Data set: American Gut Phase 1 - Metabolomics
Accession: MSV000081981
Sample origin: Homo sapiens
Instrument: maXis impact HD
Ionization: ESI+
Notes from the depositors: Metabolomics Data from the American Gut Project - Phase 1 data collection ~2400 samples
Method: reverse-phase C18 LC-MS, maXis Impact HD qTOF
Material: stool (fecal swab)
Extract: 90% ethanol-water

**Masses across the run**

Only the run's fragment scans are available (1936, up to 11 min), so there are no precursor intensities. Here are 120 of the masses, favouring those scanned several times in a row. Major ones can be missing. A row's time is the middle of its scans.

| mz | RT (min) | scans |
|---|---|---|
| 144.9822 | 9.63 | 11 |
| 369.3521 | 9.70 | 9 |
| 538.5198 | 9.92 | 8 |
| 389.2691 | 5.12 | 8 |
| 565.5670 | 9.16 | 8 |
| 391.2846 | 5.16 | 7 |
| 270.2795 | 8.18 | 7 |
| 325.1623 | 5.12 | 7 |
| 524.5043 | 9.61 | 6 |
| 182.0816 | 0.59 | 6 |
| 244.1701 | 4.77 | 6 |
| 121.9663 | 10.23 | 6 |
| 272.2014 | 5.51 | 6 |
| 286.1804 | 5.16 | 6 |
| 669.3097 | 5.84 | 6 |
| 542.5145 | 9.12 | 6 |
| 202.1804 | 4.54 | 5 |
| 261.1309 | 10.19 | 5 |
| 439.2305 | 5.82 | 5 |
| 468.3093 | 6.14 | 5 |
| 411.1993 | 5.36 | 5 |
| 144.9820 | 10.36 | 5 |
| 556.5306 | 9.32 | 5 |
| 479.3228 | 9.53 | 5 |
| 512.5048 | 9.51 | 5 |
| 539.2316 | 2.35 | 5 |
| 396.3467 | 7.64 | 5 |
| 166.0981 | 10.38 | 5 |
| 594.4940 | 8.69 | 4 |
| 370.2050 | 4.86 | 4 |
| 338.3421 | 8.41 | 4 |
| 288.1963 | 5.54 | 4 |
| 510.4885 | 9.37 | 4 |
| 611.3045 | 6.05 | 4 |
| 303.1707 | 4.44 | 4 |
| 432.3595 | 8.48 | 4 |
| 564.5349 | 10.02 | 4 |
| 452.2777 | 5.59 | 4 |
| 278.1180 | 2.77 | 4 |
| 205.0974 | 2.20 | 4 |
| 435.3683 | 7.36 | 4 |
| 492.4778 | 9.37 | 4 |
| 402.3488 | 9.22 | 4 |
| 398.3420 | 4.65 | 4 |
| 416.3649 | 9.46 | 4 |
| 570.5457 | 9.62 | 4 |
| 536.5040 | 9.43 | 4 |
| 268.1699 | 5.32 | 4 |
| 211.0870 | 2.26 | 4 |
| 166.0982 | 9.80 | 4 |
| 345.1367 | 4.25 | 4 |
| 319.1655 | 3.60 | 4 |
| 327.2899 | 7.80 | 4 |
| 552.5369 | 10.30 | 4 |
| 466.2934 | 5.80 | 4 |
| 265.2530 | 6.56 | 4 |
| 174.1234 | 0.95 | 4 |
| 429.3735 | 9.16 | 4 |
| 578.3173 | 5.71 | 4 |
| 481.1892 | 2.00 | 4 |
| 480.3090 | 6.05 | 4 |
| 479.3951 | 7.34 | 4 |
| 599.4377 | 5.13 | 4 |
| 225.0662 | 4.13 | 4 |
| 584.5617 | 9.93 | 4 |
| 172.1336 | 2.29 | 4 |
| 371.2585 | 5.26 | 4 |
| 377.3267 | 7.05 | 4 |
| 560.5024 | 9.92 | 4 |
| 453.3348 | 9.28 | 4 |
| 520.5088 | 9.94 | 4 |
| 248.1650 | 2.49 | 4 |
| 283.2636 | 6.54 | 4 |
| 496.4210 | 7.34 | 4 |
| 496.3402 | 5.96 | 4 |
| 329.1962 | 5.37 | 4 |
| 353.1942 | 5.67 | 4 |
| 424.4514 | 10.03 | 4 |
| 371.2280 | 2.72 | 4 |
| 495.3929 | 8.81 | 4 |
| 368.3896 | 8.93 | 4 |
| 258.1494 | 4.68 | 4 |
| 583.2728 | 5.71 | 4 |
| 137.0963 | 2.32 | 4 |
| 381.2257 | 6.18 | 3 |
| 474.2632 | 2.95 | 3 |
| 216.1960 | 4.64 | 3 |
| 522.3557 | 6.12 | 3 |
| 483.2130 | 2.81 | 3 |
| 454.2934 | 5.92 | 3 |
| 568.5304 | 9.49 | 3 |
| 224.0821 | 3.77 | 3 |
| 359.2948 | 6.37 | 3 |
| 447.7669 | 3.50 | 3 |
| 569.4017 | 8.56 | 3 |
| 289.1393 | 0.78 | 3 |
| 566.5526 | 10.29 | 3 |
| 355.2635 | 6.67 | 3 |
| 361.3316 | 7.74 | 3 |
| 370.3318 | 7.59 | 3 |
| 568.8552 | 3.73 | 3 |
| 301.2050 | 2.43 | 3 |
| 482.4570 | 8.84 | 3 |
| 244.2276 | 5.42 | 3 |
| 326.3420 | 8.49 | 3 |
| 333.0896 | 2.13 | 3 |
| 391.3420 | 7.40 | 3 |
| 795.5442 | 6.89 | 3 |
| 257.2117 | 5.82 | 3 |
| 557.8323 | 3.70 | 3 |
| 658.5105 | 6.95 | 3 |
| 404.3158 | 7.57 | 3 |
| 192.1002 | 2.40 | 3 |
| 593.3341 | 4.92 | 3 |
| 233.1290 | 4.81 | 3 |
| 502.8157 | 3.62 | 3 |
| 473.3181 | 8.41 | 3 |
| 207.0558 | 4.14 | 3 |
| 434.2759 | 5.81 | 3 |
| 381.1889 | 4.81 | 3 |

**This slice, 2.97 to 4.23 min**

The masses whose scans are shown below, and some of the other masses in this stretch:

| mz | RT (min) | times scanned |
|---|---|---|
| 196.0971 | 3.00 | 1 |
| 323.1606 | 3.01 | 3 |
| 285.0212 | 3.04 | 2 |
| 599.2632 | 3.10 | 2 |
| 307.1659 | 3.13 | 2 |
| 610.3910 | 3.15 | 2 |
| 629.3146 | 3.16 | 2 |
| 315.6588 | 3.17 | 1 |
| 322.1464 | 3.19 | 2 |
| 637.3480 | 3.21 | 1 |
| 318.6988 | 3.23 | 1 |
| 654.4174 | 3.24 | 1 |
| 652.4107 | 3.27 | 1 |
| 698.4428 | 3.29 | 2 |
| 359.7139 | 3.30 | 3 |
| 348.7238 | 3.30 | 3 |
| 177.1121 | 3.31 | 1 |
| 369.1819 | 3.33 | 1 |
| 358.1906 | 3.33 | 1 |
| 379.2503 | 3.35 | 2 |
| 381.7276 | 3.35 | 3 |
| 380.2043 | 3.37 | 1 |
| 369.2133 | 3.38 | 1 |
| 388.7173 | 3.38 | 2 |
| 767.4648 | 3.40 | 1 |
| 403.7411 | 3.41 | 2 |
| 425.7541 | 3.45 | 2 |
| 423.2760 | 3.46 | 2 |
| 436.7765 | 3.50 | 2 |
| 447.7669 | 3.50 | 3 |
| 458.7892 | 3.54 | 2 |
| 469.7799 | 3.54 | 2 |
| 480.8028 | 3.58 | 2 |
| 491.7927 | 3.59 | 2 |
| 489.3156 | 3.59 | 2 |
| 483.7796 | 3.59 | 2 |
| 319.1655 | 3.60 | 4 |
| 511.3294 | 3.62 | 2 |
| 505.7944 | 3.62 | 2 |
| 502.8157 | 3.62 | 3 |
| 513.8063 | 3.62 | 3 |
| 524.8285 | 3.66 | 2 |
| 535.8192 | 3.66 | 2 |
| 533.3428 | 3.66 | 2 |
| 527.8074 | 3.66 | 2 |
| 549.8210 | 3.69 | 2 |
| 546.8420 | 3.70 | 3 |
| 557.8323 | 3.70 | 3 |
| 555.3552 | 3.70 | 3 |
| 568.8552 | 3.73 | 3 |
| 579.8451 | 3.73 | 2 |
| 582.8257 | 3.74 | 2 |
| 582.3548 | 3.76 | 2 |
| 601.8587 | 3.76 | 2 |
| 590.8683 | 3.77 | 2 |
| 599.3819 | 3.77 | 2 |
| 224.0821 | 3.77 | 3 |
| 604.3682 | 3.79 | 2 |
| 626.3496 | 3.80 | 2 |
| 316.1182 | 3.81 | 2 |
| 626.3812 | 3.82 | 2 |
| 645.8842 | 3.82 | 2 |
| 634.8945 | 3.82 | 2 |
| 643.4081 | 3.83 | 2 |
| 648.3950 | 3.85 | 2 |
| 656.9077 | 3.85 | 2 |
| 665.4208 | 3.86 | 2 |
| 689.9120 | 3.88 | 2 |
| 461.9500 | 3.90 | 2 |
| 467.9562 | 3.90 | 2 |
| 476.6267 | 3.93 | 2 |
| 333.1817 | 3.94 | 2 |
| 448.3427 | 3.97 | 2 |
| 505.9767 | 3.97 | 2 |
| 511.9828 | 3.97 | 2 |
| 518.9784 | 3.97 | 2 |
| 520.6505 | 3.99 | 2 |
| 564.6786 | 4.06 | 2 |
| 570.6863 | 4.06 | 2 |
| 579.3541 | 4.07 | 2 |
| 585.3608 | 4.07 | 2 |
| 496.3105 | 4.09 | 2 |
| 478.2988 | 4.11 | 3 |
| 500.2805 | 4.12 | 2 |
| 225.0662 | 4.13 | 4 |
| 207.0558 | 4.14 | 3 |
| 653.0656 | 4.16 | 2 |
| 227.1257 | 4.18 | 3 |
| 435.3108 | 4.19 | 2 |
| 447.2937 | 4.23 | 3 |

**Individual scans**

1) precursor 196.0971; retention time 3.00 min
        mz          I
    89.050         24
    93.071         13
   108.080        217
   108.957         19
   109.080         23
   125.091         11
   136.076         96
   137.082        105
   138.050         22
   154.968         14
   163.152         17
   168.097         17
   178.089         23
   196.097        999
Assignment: Neutral losses: C2H4O2 to 136.076. Ion formula C10H14NO3+; adduct and structure open. This scan alone may not settle the call. Confidence 0.96.

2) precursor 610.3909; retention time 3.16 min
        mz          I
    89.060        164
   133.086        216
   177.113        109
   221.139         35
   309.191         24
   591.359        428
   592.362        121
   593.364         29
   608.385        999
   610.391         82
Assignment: Low-mass fragments fit 89.060 C4H9O2+. Commonly read as 89.060 (polyethylene glycol unit), though other structures fit. No formula scored well. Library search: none.

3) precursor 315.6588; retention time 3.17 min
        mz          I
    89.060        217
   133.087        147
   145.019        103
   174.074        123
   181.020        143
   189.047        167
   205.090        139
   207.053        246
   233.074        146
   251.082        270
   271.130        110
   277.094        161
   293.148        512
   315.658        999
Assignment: Low-mass fragments fit 89.060 C4H9O2+. Commonly read as 89.060 (polyethylene glycol unit), though other structures fit. No formula scored well. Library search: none.

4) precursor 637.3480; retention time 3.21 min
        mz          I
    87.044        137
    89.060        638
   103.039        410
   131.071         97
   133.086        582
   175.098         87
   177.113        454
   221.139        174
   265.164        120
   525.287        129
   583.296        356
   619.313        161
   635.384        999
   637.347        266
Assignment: Low-mass fragments fit 131.071 C6H11O3+, 103.039 C4H7O3+, 89.060 C4H9O2+, 87.044 C4H7O2+. Commonly read as 89.060 (polyethylene glycol unit), though other structures fit. No formula scored well. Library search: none.

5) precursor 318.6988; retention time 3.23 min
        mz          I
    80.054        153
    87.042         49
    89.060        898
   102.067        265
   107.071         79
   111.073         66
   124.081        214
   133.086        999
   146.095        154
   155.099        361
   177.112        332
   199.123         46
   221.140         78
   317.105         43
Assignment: Low-mass fragments fit 89.060 C4H9O2+. Commonly read as 89.060 (polyethylene glycol unit), though other structures fit. No formula scored well. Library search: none.

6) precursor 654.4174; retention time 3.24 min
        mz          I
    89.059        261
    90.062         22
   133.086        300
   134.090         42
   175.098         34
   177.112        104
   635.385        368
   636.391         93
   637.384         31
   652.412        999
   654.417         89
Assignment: [M+NH4]+ of C28H58O15, probably HO-PEG14-OH, OCCOCCOCCOCCOCCOCCOCCOCCOCCOCCOCCOCCOCCOCCO. The selected precursor is its M+2 isotope peak. Confidence 0.72.

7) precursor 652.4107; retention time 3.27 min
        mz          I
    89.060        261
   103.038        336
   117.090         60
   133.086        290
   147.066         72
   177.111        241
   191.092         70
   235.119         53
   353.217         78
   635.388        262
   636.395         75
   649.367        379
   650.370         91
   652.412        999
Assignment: Best ion formula, uncertain: C28H62NO15+. Confidence 0.74. Class: Organooxygen compounds.

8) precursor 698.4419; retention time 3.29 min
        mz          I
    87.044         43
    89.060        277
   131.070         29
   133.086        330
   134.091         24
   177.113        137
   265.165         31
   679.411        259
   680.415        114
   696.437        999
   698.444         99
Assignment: Low-mass fragments fit 89.060 C4H9O2+. Commonly read as 89.060 (polyethylene glycol unit), though other structures fit. No formula scored well. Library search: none.

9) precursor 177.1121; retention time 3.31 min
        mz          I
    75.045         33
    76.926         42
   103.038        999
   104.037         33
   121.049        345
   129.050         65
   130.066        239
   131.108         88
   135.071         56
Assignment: Neutral losses: C4H8 to 121.049. Ion formula C8H17O4+; adduct and structure open. This scan alone may not settle the call.

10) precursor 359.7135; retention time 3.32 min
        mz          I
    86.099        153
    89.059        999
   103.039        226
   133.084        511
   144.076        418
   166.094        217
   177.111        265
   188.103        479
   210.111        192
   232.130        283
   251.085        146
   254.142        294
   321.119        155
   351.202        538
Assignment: Low-mass fragments fit 103.039 C4H7O3+, 89.059 C4H9O2+. Commonly read as 89.059 (polyethylene glycol unit), though other structures fit. No formula scored well. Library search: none.

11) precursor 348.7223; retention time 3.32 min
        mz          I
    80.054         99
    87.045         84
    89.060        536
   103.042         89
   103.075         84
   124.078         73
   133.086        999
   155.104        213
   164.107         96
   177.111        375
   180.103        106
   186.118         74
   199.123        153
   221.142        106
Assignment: Low-mass fragments fit 103.075 C5H11O2+, 89.060 C4H9O2+, 87.045 C4H7O2+. Commonly read as 89.060 (polyethylene glycol unit), though other structures fit. No formula scored well. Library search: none.

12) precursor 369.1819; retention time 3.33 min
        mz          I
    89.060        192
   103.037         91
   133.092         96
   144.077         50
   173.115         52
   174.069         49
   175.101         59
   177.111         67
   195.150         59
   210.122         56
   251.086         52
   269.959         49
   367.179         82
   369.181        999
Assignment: Best ion formula, uncertain: C21H25N2O4+. This scan alone may not settle the call.

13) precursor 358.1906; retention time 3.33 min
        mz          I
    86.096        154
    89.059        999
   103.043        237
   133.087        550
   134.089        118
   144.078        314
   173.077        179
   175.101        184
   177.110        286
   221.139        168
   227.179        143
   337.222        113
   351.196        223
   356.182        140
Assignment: Low-mass fragments fit 86.096 C5H12N+. Commonly read as 86.096 (leucine or isoleucine immonium), though other structures fit. No formula scored well. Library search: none.

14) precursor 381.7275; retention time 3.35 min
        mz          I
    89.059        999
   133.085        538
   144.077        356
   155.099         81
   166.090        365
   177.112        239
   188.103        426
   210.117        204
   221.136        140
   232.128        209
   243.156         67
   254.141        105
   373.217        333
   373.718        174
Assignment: Low-mass fragments fit 144.077 C5H10N3O2+, 89.059 C4H9O2+. Commonly read as 89.059 (polyethylene glycol unit), though other structures fit. No formula scored well. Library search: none.

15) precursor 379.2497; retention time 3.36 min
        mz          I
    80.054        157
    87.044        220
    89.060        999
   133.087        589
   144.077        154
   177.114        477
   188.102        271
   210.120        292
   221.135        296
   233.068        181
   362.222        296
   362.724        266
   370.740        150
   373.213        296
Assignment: Best ion formula, uncertain: C22H35O5+. This scan alone may not settle the call.

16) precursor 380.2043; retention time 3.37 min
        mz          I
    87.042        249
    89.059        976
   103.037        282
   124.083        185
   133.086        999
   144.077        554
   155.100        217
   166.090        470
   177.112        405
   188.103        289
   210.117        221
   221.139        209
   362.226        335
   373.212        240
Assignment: Probably not a sample metabolite as such: magnesium adduct ion, MgC17H30N3O5+. Confidence 0.62.

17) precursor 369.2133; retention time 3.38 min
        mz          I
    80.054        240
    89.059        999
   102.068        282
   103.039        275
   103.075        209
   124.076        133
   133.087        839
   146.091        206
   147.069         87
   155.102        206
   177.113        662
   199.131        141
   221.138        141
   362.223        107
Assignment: Probably not a sample metabolite as such: magnesium adduct ion, MgC15H36NO5Cl+. Confidence 0.52.

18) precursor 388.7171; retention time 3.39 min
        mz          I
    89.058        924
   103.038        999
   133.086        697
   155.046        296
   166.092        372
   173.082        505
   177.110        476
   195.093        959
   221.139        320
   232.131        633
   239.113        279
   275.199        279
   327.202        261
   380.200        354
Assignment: No formula scored well. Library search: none.

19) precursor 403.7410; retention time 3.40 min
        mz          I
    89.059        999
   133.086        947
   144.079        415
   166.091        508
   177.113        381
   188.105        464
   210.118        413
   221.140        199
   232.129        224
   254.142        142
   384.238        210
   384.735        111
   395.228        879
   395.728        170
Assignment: Low-mass fragments fit 89.059 C4H9O2+. Commonly read as 89.059 (polyethylene glycol unit), though other structures fit. No formula scored well. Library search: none.

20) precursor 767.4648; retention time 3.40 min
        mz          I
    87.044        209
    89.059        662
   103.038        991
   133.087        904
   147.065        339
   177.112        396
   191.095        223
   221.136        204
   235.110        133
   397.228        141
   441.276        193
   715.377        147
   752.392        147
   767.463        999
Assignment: [M+H]+ of C34H70O18, probably HO-PEG17-OH, OCCOCCOCCOCCOCCOCCOCCOCCOCCOCCOCCOCCOCCOCCOCCOCCOCCO. This scan alone may not settle the call. Confidence 0.77.
Ranked candidates for C34H70O18 [M+H]+:
  77% HO-PEG17-OH, OCCOCCOCCOCCOCCOCCOCCOCCOCCOCCOCCOCCOCCOCCOCCOCCOCCO
  23% none of these

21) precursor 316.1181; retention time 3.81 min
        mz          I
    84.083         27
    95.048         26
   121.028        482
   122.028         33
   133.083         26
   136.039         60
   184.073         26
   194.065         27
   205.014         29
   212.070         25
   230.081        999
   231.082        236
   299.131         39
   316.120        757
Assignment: Best ion formula, uncertain: C17H18NO5+. Confidence 0.67.

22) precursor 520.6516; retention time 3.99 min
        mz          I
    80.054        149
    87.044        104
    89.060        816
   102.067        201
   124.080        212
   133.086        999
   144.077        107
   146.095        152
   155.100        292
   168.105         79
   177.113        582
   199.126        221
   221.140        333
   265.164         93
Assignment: Low-mass fragments fit 144.077 C5H10N3O2+, 89.060 C4H9O2+, 87.044 C4H7O2+. Commonly read as 89.060 (polyethylene glycol unit), though other structures fit. No formula scored well. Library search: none.

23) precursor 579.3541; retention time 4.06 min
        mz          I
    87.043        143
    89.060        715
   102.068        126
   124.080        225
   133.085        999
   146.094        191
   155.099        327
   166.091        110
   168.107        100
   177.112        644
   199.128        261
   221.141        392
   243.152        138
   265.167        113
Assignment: Best ion formula, uncertain: C32H51O9+. This scan alone may not settle the call. Confidence 0.83.

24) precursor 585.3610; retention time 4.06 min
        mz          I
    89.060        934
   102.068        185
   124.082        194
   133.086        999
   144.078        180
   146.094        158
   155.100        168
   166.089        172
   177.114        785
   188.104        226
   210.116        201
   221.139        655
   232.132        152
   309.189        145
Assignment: Low-mass fragments fit 89.060 C4H9O2+. Commonly read as 89.060 (polyethylene glycol unit), though other structures fit. No formula scored well. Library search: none.

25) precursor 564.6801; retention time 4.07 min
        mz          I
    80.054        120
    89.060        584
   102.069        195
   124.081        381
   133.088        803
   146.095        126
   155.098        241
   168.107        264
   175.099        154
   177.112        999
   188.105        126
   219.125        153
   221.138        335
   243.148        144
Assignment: Low-mass fragments fit 89.060 C4H9O2+. Commonly read as 89.060 (polyethylene glycol unit), though other structures fit. No formula scored well. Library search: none.

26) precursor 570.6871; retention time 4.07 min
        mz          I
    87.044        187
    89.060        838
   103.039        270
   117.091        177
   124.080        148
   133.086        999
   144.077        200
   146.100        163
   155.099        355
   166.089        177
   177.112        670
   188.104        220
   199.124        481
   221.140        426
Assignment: Low-mass fragments fit 144.077 C5H10N3O2+, 117.091 C6H13O2+, 103.039 C4H7O3+, 89.060 C4H9O2+, 87.044 C4H7O2+. Commonly read as 89.060 (polyethylene glycol unit), though other structures fit. No formula scored well. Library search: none.

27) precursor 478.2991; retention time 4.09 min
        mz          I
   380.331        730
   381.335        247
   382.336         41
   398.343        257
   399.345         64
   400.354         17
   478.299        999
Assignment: Neutral losses: SO3 to 398.343. Best ion formula, uncertain: C27H44NO4S+. Confidence 0.63. Class: Steroids and steroid derivatives.

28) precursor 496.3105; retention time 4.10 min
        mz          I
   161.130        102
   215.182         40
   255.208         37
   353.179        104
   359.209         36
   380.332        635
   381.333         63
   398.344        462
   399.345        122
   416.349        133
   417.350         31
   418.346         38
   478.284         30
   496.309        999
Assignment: Best ion formula, uncertain: C27H46NO5S+.

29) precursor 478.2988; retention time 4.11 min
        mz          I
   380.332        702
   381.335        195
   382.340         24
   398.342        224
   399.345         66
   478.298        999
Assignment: Neutral losses: SO3 to 398.342. Best ion formula, uncertain: C27H44NO4S+. Confidence 0.63. Class: Steroids and steroid derivatives.

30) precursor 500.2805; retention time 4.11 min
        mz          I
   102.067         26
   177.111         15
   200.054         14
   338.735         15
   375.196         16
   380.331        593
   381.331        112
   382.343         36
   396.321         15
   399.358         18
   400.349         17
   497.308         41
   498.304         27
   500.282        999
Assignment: Best ion formula, uncertain: C27H43NNaO4S+.

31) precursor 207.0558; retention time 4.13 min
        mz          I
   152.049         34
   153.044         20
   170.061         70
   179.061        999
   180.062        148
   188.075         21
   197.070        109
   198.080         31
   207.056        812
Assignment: Neutral losses: CO to 179.061. Ion formula C13H7N2O+; adduct and structure open. This scan alone may not settle the call. Confidence 0.92.

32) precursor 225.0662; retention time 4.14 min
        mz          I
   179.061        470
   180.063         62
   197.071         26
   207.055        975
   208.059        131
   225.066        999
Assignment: Neutral losses: H2O to 207.055, CH2O2 to 179.061. [M+H]+ of C13H8N2O2, probably phenazine-1-carboxylic acid, O=C(O)c1cccc2nc3ccccc3nc12. Confidence 0.89. Class: Diazanaphthalenes.
Ranked candidates for C13H8N2O2 [M+H]+:
  89% phenazine-1-carboxylic acid, O=C(O)c1cccc2nc3ccccc3nc12
  11% none of these

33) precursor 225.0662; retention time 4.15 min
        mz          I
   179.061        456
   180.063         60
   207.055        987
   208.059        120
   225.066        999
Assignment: Neutral losses: H2O to 207.055, CH2O2 to 179.061. [M+H]+ of C13H8N2O2, probably phenazine-1-carboxylic acid, O=C(O)c1cccc2nc3ccccc3nc12. Confidence 0.90. Class: Diazanaphthalenes.
Ranked candidates for C13H8N2O2 [M+H]+:
  90% phenazine-1-carboxylic acid, O=C(O)c1cccc2nc3ccccc3nc12
  10% none of these

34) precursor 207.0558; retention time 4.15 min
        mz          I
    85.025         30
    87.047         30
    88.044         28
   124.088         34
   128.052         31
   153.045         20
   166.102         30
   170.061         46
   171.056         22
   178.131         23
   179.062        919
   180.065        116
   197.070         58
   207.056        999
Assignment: Appears at about the same time as scan 32, and the two masses fit one molecule, C13H8N2O2, as [M+H]+ there and [M+H-H2O]+ here. So this ion is probably C13H7N2O+.

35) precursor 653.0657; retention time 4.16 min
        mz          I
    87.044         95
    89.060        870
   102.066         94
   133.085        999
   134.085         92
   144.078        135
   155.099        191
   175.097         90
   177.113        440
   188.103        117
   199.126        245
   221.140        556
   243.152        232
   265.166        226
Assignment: Low-mass fragments fit 102.066 C3H8N3O+, 89.060 C4H9O2+, 87.044 C4H7O2+. Commonly read as 89.060 (polyethylene glycol unit), though other structures fit. No formula scored well. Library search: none.

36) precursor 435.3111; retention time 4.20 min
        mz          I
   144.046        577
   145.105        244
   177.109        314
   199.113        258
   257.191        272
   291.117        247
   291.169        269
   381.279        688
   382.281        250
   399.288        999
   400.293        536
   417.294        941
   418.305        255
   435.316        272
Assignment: Neutral losses: 3 H2O to 381.279. Ion formula C26H43O5+; adduct and structure open.

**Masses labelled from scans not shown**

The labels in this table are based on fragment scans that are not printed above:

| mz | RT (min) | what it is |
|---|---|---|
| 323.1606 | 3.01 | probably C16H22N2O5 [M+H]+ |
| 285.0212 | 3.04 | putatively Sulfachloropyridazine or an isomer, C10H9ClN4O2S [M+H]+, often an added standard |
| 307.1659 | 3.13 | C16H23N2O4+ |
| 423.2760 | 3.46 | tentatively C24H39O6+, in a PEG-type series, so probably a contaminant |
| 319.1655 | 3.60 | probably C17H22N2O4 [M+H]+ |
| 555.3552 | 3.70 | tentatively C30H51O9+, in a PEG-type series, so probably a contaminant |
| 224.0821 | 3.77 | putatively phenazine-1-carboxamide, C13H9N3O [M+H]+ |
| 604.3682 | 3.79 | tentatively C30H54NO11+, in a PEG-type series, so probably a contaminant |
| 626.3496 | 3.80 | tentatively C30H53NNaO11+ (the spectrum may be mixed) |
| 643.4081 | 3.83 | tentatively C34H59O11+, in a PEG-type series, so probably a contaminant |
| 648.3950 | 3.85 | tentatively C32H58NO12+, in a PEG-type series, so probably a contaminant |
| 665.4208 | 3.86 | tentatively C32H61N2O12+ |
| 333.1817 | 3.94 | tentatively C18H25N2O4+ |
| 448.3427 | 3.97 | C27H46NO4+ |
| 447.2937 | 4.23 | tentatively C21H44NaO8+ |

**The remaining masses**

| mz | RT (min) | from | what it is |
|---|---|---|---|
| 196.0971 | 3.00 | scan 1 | probably C10H14NO3+ |
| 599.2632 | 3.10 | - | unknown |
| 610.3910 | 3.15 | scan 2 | unknown |
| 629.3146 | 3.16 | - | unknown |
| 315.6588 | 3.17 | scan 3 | unknown |
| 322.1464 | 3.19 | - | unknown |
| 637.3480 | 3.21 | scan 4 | unknown |
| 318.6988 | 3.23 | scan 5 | unknown |
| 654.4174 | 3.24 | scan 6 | perhaps an isotope peak of C28H62NO15+ |
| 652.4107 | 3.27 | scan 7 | tentatively C28H62NO15+ |
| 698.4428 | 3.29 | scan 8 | unknown |
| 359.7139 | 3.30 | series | likely a PEG-type polymer or detergent, in a series with steps of C2H4O |
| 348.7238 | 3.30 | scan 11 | unknown |
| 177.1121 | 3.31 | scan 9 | probably C8H17O4+ |
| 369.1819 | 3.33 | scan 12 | tentatively C21H25N2O4+ |
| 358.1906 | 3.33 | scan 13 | unknown |
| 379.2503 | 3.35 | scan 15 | tentatively C22H35O5+, in a PEG-type series, so probably a contaminant |
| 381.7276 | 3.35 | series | likely a PEG-type polymer or detergent, in a series with steps of C2H4O |
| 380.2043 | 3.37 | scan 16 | probably a magnesium adduct ion |
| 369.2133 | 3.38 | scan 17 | probably a magnesium adduct ion |
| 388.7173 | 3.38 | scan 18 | unknown |
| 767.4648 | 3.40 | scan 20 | likely HO-PEG17-OH, C34H70O18 [M+H]+, usually a lab contaminant |
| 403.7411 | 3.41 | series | likely a PEG-type polymer or detergent, in a series with steps of C2H4O |
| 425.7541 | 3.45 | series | likely a PEG-type polymer or detergent, in a series with steps of C2H4O |
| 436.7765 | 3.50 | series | likely a PEG-type polymer or detergent, in a series with steps of C2H4O |
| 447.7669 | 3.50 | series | likely a PEG-type polymer or detergent, in a series with steps of C2H4O |
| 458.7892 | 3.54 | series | likely a PEG-type polymer or detergent, in a series with steps of C2H4O |
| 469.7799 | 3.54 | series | likely a PEG-type polymer or detergent, in a series with steps of C2H4O |
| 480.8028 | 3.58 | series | likely a PEG-type polymer or detergent, in a series with steps of C2H4O |
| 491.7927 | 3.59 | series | likely a PEG-type polymer or detergent, in a series with steps of C2H4O |
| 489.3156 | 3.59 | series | likely a PEG-type polymer or detergent, in a series with steps of C2H4O |
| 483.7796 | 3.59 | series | likely a PEG-type polymer or detergent, in a series with steps of C2H4O |
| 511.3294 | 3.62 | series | likely a PEG-type polymer or detergent, in a series with steps of C2H4O |
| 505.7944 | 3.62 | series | likely a PEG-type polymer or detergent, in a series with steps of C2H4O |
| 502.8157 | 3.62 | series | likely a PEG-type polymer or detergent, in a series with steps of C2H4O |
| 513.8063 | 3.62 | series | likely a PEG-type polymer or detergent, in a series with steps of C2H4O |
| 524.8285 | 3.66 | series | likely a PEG-type polymer or detergent, in a series with steps of C2H4O |
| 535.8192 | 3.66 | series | likely a PEG-type polymer or detergent, in a series with steps of C2H4O |
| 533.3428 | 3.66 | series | likely a PEG-type polymer or detergent, in a series with steps of C2H4O |
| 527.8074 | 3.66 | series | likely a PEG-type polymer or detergent, in a series with steps of C2H4O |
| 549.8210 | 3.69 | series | likely a PEG-type polymer or detergent, in a series with steps of C2H4O |
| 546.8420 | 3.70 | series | likely a PEG-type polymer or detergent, in a series with steps of C2H4O |
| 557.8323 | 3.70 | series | likely a PEG-type polymer or detergent, in a series with steps of C2H4O |
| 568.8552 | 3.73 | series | likely a PEG-type polymer or detergent, in a series with steps of C2H4O |
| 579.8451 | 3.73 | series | likely a PEG-type polymer or detergent, in a series with steps of C2H4O |
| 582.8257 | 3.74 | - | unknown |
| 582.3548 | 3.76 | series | likely a PEG-type polymer or detergent, in a series with steps of C2H4O |
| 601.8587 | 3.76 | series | likely a PEG-type polymer or detergent, in a series with steps of C2H4O |
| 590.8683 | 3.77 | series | likely a PEG-type polymer or detergent, in a series with steps of C2H4O |
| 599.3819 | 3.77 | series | likely a PEG-type polymer or detergent, in a series with steps of C2H4O |
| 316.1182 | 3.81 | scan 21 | tentatively C17H18NO5+ |
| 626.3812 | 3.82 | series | likely a PEG-type polymer or detergent, in a series with steps of C2H4O |
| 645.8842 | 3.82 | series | likely a PEG-type polymer or detergent, in a series with steps of C2H4O |
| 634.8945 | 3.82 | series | likely a PEG-type polymer or detergent, in a series with steps of C2H4O |
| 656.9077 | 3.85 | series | likely a PEG-type polymer or detergent, in a series with steps of C2H4O |
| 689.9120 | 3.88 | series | likely a PEG-type polymer or detergent, in a series with steps of C2H4O |
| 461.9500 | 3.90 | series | likely a PEG-type polymer or detergent, in a series with steps of C2H4O |
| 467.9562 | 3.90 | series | likely a PEG-type polymer or detergent, in a series with steps of C2H4O |
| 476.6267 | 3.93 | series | likely a PEG-type polymer or detergent, in a series with steps of C2H4O |
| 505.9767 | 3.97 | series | likely a PEG-type polymer or detergent, in a series with steps of C2H4O |
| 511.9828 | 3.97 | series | likely a PEG-type polymer or detergent, in a series with steps of C2H4O |
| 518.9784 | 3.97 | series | likely a PEG-type polymer or detergent, in a series with steps of C2H4O |
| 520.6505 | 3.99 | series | likely a PEG-type polymer or detergent, in a series with steps of C2H4O |
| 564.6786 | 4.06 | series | likely a PEG-type polymer or detergent, in a series with steps of C2H4O |
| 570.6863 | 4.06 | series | likely a PEG-type polymer or detergent, in a series with steps of C2H4O |
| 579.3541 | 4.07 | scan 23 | tentatively C32H51O9+, in a PEG-type series, so probably a contaminant |
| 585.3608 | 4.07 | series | likely a PEG-type polymer or detergent, in a series with steps of C2H4O |
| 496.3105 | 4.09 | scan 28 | tentatively C27H46NO5S+ |
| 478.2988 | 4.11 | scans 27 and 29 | tentatively C27H44NO4S+ |
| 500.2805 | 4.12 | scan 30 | tentatively C27H43NNaO4S+ |
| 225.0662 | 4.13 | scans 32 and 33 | likely phenazine-1-carboxylic acid, C13H8N2O2 [M+H]+ |
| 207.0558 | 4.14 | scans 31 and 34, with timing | probably [M+H-H2O]+ of the molecule that gives 225.0662 (likely phenazine-1-carboxylic acid) |
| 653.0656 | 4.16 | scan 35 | unknown |
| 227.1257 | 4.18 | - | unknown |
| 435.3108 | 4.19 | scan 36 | probably C26H43O5+ |

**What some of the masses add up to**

- At 4.13 min, 2 masses probably come from one molecule, likely phenazine-1-carboxylic acid (C13H8N2O2): 225.0662 [M+H]+ and 207.0558 [M+H-H2O]+.